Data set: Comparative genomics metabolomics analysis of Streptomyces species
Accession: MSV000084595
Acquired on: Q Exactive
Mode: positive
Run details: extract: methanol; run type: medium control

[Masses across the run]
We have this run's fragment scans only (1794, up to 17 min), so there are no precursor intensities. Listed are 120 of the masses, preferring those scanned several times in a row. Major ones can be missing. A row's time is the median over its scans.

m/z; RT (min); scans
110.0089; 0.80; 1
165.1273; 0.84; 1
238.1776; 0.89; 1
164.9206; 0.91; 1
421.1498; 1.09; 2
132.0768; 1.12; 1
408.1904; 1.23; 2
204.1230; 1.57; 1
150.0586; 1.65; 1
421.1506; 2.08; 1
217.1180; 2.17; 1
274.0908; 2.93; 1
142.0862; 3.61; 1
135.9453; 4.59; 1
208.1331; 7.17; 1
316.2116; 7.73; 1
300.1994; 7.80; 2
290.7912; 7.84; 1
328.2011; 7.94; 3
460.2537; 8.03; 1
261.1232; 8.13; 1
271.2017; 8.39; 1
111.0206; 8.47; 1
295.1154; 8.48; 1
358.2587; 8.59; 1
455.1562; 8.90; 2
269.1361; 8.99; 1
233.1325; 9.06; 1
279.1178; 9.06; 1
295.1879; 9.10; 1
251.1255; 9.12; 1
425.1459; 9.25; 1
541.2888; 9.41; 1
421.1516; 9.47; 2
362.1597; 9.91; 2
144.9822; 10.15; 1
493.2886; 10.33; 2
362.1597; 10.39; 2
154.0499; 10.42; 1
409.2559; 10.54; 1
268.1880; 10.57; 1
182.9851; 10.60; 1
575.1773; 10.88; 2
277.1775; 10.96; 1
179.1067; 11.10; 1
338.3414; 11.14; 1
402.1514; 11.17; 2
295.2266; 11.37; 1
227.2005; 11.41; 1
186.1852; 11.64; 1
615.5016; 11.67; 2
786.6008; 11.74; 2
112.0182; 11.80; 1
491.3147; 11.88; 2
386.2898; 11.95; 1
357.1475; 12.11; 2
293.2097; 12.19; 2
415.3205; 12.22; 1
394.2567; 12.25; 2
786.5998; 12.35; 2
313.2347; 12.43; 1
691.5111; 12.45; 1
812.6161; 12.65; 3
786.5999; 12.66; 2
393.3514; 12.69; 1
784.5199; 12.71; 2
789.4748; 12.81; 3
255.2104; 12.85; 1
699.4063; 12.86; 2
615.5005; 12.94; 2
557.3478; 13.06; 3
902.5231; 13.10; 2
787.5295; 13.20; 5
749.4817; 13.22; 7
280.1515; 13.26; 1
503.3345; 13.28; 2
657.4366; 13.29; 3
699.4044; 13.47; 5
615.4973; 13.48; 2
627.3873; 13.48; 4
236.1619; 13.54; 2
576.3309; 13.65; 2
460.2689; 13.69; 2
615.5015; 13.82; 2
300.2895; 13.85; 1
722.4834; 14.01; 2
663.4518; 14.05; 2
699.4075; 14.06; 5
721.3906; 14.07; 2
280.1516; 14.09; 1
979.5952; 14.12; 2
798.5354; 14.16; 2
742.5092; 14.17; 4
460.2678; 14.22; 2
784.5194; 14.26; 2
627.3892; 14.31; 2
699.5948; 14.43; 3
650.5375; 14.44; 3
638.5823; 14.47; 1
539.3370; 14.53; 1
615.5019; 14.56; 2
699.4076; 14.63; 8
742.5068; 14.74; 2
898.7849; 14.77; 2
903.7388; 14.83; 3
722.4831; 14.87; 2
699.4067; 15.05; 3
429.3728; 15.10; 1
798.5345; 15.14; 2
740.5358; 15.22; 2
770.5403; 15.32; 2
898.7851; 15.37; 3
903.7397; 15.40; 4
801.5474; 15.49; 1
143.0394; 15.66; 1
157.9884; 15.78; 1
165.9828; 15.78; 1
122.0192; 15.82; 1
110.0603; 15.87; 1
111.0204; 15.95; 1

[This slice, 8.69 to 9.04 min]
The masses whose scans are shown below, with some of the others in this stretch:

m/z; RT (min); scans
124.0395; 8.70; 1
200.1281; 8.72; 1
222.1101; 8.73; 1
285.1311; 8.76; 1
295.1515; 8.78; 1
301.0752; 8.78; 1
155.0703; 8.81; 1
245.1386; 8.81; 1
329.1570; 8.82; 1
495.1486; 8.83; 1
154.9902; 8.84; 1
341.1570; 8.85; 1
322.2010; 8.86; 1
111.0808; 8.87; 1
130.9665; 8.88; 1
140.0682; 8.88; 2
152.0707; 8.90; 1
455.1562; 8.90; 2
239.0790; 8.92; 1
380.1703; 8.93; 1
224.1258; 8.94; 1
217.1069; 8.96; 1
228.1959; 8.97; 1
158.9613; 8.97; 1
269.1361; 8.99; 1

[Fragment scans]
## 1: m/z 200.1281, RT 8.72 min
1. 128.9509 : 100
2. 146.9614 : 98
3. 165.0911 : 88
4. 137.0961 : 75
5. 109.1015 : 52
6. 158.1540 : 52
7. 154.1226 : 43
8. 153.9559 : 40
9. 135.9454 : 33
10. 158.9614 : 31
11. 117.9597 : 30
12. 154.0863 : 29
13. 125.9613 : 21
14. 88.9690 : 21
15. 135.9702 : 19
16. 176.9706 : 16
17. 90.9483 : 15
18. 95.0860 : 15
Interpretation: The ion is C10H18NO3+. Much of the strong signal is not assigned to this ion.

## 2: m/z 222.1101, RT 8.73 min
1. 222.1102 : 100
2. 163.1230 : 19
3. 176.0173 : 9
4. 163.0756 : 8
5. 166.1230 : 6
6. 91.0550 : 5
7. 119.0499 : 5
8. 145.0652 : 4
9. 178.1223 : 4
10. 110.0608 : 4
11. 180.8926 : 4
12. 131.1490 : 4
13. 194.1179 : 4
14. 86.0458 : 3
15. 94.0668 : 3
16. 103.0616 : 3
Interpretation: The ion is C10H17NNaO3+. This ion alone may not settle the call.

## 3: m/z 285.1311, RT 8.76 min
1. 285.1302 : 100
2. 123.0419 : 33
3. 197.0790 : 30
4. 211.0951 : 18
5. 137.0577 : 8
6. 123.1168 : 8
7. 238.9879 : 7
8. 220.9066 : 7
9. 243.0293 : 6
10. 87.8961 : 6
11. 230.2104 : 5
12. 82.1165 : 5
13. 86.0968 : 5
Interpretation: Fragments with one fitting formula: 123.1168 C9H15+, 86.0968 C5H12N+.

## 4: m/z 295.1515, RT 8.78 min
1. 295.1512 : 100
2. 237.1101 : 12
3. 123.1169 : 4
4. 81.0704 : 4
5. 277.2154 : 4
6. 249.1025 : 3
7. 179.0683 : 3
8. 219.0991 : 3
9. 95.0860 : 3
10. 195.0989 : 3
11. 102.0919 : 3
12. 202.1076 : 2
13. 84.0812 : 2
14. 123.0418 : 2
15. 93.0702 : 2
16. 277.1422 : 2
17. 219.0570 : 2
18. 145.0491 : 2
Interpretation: Neutral losses: H2O to 277.1422. Fragments with one fitting formula: 123.1169 C9H15+, 102.0919 C5H12NO+, 95.0860 C7H11+, 93.0702 C7H9+, 84.0812 C5H10N+, 81.0704 C6H9+. Often a marker: 84.0812 (lysine or pipecolate immonium); isomers are possible.

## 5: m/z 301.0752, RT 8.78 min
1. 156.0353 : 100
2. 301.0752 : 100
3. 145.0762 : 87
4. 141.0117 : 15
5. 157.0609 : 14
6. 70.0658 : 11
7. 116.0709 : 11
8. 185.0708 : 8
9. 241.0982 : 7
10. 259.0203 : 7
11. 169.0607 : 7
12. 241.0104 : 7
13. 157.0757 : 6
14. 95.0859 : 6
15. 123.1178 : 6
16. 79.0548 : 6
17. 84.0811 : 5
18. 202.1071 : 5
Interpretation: Tentative composition C14H13N4O2S+. Confidence 0.55.
Assigned peaks: 301.0752 C14H13N4O2S+ (precursor); 241.0982 C14H13N2O2+ (loss of N2S); 185.0708 C11H9N2O+ (loss of C3H4N2OS); 157.0757 C10H9N2+ (loss of C4H4N2O2S); 156.0353 C6H8N2OS+•; 145.0762 C9H9N2+ (loss of C5H4N2O2S); 141.0117 C5H5N2OS+ (loss of C9H8N2O); 79.0548 C6H7+; 70.0658 C4H8N+

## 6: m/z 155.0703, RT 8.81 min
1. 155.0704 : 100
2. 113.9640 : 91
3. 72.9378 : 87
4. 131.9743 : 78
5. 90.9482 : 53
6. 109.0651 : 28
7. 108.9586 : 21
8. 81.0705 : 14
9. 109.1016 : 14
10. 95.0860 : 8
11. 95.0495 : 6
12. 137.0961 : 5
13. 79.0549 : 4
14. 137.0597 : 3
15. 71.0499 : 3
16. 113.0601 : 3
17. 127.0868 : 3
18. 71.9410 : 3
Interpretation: The ion is C8H11O3+. Much of the strong signal is not assigned to this ion.

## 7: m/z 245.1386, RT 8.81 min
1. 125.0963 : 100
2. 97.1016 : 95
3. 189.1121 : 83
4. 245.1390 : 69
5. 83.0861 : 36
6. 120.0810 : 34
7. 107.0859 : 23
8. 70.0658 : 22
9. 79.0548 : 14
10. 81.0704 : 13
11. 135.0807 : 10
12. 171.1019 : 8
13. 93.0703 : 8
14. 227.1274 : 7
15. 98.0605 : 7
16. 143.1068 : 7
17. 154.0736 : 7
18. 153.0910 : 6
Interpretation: Neutral losses: C6H10O5 to 83.0861. Fragments with one fitting formula: 171.1019 C9H15O3+, 143.1068 C8H15O2+, 125.0963 C8H13O+, 120.0810 C8H10N+, 107.0859 C8H11+, 98.0605 C5H8NO+, 97.1016 C7H13+, 93.0703 C7H9+, 83.0861 C6H11+, 81.0704 C6H9+, 79.0548 C6H7+. Often a marker: 120.0810 (phenylalanine immonium); isomers are possible.

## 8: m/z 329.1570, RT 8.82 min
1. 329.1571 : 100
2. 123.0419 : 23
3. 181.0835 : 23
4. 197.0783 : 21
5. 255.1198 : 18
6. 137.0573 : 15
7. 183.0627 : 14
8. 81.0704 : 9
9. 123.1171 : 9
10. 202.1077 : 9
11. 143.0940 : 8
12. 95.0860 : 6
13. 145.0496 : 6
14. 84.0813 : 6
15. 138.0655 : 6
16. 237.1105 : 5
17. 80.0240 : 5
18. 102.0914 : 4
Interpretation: Fragments with one fitting formula: 145.0496 C6H9O4+, 123.1171 C9H15+, 102.0914 C5H12NO+, 95.0860 C7H11+, 84.0813 C5H10N+, 81.0704 C6H9+. Often a marker: 84.0813 (lysine or pipecolate immonium); isomers are possible.

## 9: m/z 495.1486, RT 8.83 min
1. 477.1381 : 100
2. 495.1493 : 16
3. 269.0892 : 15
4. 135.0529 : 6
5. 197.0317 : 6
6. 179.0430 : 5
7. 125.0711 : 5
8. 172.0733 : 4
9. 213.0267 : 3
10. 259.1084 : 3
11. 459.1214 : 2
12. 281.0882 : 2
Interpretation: Formula candidates: C22H24N4NaO8+, score 0.16.

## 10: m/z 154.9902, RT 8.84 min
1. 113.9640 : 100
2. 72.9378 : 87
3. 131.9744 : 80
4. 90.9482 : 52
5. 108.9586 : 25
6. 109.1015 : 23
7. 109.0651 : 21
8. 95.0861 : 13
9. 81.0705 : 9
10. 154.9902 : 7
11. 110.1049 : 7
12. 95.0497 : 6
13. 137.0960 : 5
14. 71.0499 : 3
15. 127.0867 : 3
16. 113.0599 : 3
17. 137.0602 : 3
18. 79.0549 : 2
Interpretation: Reads as inorganic or metal-containing ion. Confidence 0.80.

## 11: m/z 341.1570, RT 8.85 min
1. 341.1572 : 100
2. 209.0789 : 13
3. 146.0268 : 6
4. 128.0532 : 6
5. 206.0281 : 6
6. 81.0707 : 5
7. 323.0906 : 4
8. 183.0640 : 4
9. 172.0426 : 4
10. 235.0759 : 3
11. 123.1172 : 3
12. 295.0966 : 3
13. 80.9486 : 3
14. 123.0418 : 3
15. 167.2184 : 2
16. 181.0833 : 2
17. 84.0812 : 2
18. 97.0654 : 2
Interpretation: Fragments with one fitting formula: 123.1172 C9H15+, 97.0654 C6H9O+, 84.0812 C5H10N+. Often a marker: 84.0812 (lysine or pipecolate immonium); isomers are possible.

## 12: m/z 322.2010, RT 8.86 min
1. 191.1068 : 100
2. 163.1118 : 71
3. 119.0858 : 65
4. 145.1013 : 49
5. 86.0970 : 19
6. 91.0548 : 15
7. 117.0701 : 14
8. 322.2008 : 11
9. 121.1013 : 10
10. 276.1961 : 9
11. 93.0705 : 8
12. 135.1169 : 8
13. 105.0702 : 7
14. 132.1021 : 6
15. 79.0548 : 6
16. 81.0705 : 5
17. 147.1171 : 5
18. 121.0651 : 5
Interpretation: [M+H]+ of C18H27NO4; probably CFA-L-isoleucine, CCC1C=C(C(=O)NC(C(=O)O)C(C)CC)C2CCC(=O)C2C1 or a near isomer. Confidence 0.71. Likely class: Carboxylic acids and derivatives.
Assigned peaks: 322.2008 C18H28NO4+ (precursor); 276.1961 C17H26NO2+ (loss of CH2O2); 191.1068 C12H15O2+ (loss of C6H13NO2); 163.1118 C11H15O+ (loss of C7H13NO3); 147.1171 C11H15+ (loss of C7H13NO4); 145.1013 C11H13+ (loss of C7H15NO4); 135.1169 C10H15+ (loss of C8H13NO4); 132.1021 C6H14NO2+ (loss of C12H14O2); 121.1013 C9H13+; 121.0651 C8H9O+; 119.0858 C9H11+; 117.0701 C9H9+; 105.0702 C8H9+; 93.0705 C7H9+; 91.0548 C7H7+; 86.0970 C5H12N+; 81.0705 C6H9+; 79.0548 C6H7+
Possible structures for C18H27NO4 [M+H]+ (probability): CFA-L-isoleucine, CCC1C=C(C(=O)NC(C(=O)O)C(C)CC)C2CCC(=O)C2C1 0.44; not listed 0.56

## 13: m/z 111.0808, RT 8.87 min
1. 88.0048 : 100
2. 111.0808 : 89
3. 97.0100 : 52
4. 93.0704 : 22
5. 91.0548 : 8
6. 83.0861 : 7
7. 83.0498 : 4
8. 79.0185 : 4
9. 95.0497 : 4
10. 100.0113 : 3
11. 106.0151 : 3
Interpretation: The ion is C7H11O+. Possibly formed in the source. Much of the strong signal is not assigned to this ion.

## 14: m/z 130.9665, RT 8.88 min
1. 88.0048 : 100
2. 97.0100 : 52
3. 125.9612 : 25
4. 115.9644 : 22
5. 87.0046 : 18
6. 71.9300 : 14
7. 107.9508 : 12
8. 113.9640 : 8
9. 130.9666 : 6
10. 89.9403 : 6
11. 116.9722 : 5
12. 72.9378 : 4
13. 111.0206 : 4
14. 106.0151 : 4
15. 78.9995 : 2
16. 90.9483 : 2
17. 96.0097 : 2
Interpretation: Likely iron adduct ion: FeC2H5NO2+. A better scan would help confirm this. Confidence 0.95.

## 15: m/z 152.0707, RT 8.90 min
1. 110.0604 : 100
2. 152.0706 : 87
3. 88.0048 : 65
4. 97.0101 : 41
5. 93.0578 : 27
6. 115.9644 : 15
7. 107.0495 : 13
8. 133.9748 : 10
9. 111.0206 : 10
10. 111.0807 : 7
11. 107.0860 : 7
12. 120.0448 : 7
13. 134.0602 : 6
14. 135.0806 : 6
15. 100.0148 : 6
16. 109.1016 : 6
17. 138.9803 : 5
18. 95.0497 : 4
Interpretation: Tentatively Acetaminophen, CC(=O)Nc1ccc(O)cc1 or a related isomer (C8H9NO2, [M+H]+). Confidence 0.68.
Assigned peaks: 152.0706 C8H10NO2+ (precursor); 134.0602 C8H8NO+ (loss of H2O); 120.0448 C7H6NO+ (loss of CH4O); 110.0604 C6H8NO+ (loss of C2H2O); 107.0495 C7H7O+ (loss of CH3NO); 95.0497 C6H7O+ (loss of C2H3NO); 93.0578 C6H7N+•
Possible structures for C8H9NO2 [M+H]+ (probability): Acetaminophen, CC(=O)Nc1ccc(O)cc1 0.41; not listed 0.59

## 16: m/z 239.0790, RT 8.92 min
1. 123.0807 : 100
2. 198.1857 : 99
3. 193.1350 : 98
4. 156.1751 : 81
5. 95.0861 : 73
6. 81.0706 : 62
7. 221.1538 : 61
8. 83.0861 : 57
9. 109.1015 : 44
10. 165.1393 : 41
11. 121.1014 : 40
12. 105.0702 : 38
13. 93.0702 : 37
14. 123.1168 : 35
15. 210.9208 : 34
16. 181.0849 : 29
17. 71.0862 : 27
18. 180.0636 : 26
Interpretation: The ion is C12H12N2NaO2+. This ion alone may not settle the call.

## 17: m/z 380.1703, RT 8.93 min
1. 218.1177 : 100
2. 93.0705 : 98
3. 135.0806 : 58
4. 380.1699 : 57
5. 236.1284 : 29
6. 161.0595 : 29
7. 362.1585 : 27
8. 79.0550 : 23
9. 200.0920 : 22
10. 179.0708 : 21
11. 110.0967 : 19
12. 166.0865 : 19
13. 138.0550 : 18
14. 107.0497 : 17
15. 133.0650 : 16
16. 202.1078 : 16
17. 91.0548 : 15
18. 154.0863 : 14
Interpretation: Likely formula C19H25NO7 ([M+H]+, ion C19H26NO7+). Confidence 0.78.
Assigned peaks: 380.1699 C19H26NO7+ (precursor); 236.1284 C13H18NO3+ (loss of C6H8O4); 218.1177 C13H16NO2+ (loss of C6H10O5); 202.1078 C9H16NO4+ (loss of C10H10O3); 200.0920 C9H14NO4+ (loss of C10H12O3); 179.0708 C10H11O3+; 166.0865 C9H12NO2+; 161.0595 C10H9O2+; 154.0863 C8H12NO2+; 138.0550 C7H8NO2+; 135.0806 C9H11O+; 133.0650 C9H9O+; 110.0967 C7H12N+; 107.0497 C7H7O+; 93.0705 C7H9+; 91.0548 C7H7+; 79.0550 C6H7+

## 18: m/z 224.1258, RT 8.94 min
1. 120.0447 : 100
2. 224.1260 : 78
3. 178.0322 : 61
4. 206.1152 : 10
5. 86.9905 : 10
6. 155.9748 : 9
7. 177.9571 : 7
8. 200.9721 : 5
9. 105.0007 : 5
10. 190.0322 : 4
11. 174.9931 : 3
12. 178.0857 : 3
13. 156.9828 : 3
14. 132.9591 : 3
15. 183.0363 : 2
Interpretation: The ion is C10H19NNaO3+. This ion alone may not settle the call.

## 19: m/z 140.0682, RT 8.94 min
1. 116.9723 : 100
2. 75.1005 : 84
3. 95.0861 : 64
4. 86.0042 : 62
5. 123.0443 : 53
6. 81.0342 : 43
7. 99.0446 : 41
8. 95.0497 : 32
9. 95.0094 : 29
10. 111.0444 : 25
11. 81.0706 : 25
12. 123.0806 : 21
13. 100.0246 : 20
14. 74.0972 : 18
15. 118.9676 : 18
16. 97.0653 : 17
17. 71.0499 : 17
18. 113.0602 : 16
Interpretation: Unassigned.

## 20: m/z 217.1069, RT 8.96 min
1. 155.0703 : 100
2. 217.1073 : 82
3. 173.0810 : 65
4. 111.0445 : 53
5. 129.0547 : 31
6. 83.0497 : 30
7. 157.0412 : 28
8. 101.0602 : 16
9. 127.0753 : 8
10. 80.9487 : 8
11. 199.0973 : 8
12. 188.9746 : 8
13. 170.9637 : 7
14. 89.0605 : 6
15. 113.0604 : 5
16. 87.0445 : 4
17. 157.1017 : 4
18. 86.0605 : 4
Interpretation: Tentatively Lactone G (AA-DEG), O=C1CCCCC(=O)OCCOCCO1 (C10H16O5, [M+H]+). Confidence 0.60.
Assigned peaks: 217.1073 C10H17O5+ (precursor); 199.0973 C10H15O4+ (loss of H2O); 173.0810 C8H13O4+ (loss of C2H4O); 155.0703 C8H11O3+ (loss of C2H6O2); 129.0547 C6H9O3+ (loss of C4H8O2); 127.0753 C7H11O2+ (loss of C3H6O3); 113.0604 C6H9O2+ (loss of C4H8O3); 111.0445 C6H7O2+ (loss of C4H10O3); 101.0602 C5H9O2+ (loss of C5H8O3); 89.0605 C4H9O2+ (loss of C6H8O3); 87.0445 C4H7O2+ (loss of C6H10O3); 83.0497 C5H7O+ (loss of C5H10O4)
Possible structures for C10H16O5 [M+H]+ (probability): Lactone G (AA-DEG), O=C1CCCCC(=O)OCCOCCO1 0.60; not listed 0.40

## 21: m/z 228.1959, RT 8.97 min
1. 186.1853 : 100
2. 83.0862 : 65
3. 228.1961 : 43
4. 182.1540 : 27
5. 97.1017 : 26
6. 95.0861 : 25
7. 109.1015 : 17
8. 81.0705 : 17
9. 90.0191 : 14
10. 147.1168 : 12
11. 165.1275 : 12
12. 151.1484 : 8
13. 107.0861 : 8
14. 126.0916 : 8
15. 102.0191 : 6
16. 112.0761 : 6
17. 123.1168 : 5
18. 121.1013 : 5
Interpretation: Likely formula C13H25NO2 ([M+H]+, ion C13H26NO2+). Confidence 0.84.
Assigned peaks: 228.1961 C13H26NO2+ (precursor); 186.1853 C11H24NO+ (loss of C2H2O); 182.1540 C11H20NO+ (loss of C2H6O); 165.1275 C11H17O+; 151.1484 C11H19+ (loss of C2H7NO2); 147.1168 C11H15+; 126.0916 C7H12NO+ (loss of C6H14O); 123.1168 C9H15+ (loss of C4H11NO2); 121.1013 C9H13+; 112.0761 C6H10NO+ (loss of C7H16O); 109.1015 C8H13+ (loss of C5H13NO2); 107.0861 C8H11+; 97.1017 C7H13+ (loss of C6H13NO2); 95.0861 C7H11+ (loss of C6H15NO2); 83.0862 C6H11+ (loss of C7H15NO2); 81.0705 C6H9+ (loss of C7H17NO2)

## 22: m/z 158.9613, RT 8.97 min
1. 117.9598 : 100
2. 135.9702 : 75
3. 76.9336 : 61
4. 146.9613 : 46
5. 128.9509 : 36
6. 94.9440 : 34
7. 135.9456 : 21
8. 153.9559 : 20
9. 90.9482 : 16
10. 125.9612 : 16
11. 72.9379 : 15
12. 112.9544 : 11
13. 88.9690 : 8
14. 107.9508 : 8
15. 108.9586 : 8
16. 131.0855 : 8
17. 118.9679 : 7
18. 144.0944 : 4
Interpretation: Reads as salt cluster ion. Confidence 0.80.

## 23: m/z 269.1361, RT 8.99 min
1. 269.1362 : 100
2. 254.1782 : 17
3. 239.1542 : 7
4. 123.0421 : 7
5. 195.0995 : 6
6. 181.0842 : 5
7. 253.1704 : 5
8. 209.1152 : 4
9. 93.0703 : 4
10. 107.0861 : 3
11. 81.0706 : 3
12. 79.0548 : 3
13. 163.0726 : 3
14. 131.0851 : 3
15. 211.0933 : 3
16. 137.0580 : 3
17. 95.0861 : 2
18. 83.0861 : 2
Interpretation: Tentative composition C12H22NaO5+. This ion alone may not settle the call. Confidence 0.68.
Assigned peaks: 269.1362 C12H22NaO5+ (precursor); 209.1152 C10H18NaO3+ (loss of C2H4O2); 195.0995 C9H16NaO3+ (loss of C3H6O2); 181.0842 C8H14NaO3+ (loss of C4H8O2); 163.0726 C8H12NaO2+ (loss of C4H10O3); 137.0580 C6H10NaO2+ (loss of C6H12O3); 131.0851 C10H11+; 123.0421 C5H8NaO2+ (loss of C7H14O3); 107.0861 C8H11+; 95.0861 C7H11+ (loss of C5H11NaO5); 93.0703 C7H9+; 83.0861 C6H11+ (loss of C6H11NaO5); 81.0706 C6H9+ (loss of C6H13NaO5); 79.0548 C6H7+

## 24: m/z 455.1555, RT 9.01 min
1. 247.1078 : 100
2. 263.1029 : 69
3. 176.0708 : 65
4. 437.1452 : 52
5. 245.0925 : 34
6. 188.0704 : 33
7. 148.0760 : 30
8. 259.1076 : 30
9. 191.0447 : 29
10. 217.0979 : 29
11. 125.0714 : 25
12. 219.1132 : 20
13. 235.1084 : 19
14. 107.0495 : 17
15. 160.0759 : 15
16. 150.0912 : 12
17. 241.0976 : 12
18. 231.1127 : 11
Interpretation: [M+H]+ of C22H22N4O7. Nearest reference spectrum 3,4-Dihydroxyphenyl-thaxtomin A, CN1C(=O)C(O)(Cc2ccc(O)c(O)c2)N(C)C(=O)C1Cc1c[nH]c2cccc([N+](=O)[O-])c12; the fit is partial, so an isomer is as likely.
Assigned peaks: 263.1029 C13H15N2O4+ (loss of C9H8N2O3); 259.1076 C14H15N2O3+ (loss of C8H8N2O4); 247.1078 C13H15N2O3+; 245.0925 C13H13N2O3+; 241.0976 C14H13N2O2+; 231.1127 C13H15N2O2+; 219.1132 C12H15N2O2+; 217.0979 C12H13N2O2+; 191.0447 C9H7N2O3+; 188.0704 C11H10NO2+; 176.0708 C10H10NO2+; 160.0759 C10H10NO+; 150.0912 C9H12NO+; 148.0760 C9H10NO+; 125.0714 C6H9N2O+; 107.0495 C7H7O+

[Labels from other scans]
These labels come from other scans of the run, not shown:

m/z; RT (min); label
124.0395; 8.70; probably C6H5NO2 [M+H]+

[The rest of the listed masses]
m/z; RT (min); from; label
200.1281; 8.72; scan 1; probably C10H18NO3+ (the spectrum may be mixed)
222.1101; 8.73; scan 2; probably C10H17NNaO3+
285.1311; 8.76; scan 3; unlabelled
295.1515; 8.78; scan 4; unlabelled
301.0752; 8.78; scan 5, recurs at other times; tentatively C14H13N4O2S+ (perhaps background, or a peak's tail)
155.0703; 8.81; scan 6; probably C8H11O3+ (the spectrum may be mixed)
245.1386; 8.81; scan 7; unlabelled
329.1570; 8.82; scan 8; unlabelled
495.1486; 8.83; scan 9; unlabelled
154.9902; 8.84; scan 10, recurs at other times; probably an inorganic or metal-containing ion (perhaps background, or a peak's tail)
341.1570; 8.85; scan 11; unlabelled
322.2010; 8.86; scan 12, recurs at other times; likely CFA-L-isoleucine or an isomer, C18H27NO4 [M+H]+ (perhaps background, or a peak's tail)
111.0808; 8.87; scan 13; probably C7H11O+ (the spectrum may be mixed)
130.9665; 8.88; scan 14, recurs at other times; probably an iron adduct ion (perhaps background, or a peak's tail)
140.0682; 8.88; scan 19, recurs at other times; unlabelled (perhaps background, or a peak's tail)
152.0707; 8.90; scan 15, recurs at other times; tentatively Acetaminophen or an isomer, C8H9NO2 [M+H]+ (perhaps background, or a peak's tail)
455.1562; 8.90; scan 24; tentatively 3,4-Dihydroxyphenyl-thaxtomin A or an isomer, C22H22N4O7 [M+H]+
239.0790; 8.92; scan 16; probably C12H12N2NaO2+
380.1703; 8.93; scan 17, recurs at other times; probably C19H25NO7 [M+H]+ (perhaps background, or a peak's tail)
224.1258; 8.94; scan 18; probably C10H19NNaO3+
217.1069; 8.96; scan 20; tentatively Lactone G (AA-DEG), C10H16O5 [M+H]+, usually a lab contaminant
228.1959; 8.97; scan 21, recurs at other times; probably C13H25NO2 [M+H]+ (perhaps background, or a peak's tail)
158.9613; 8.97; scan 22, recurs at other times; probably a salt cluster ion (perhaps background, or a peak's tail)
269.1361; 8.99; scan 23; tentatively C12H22NaO5+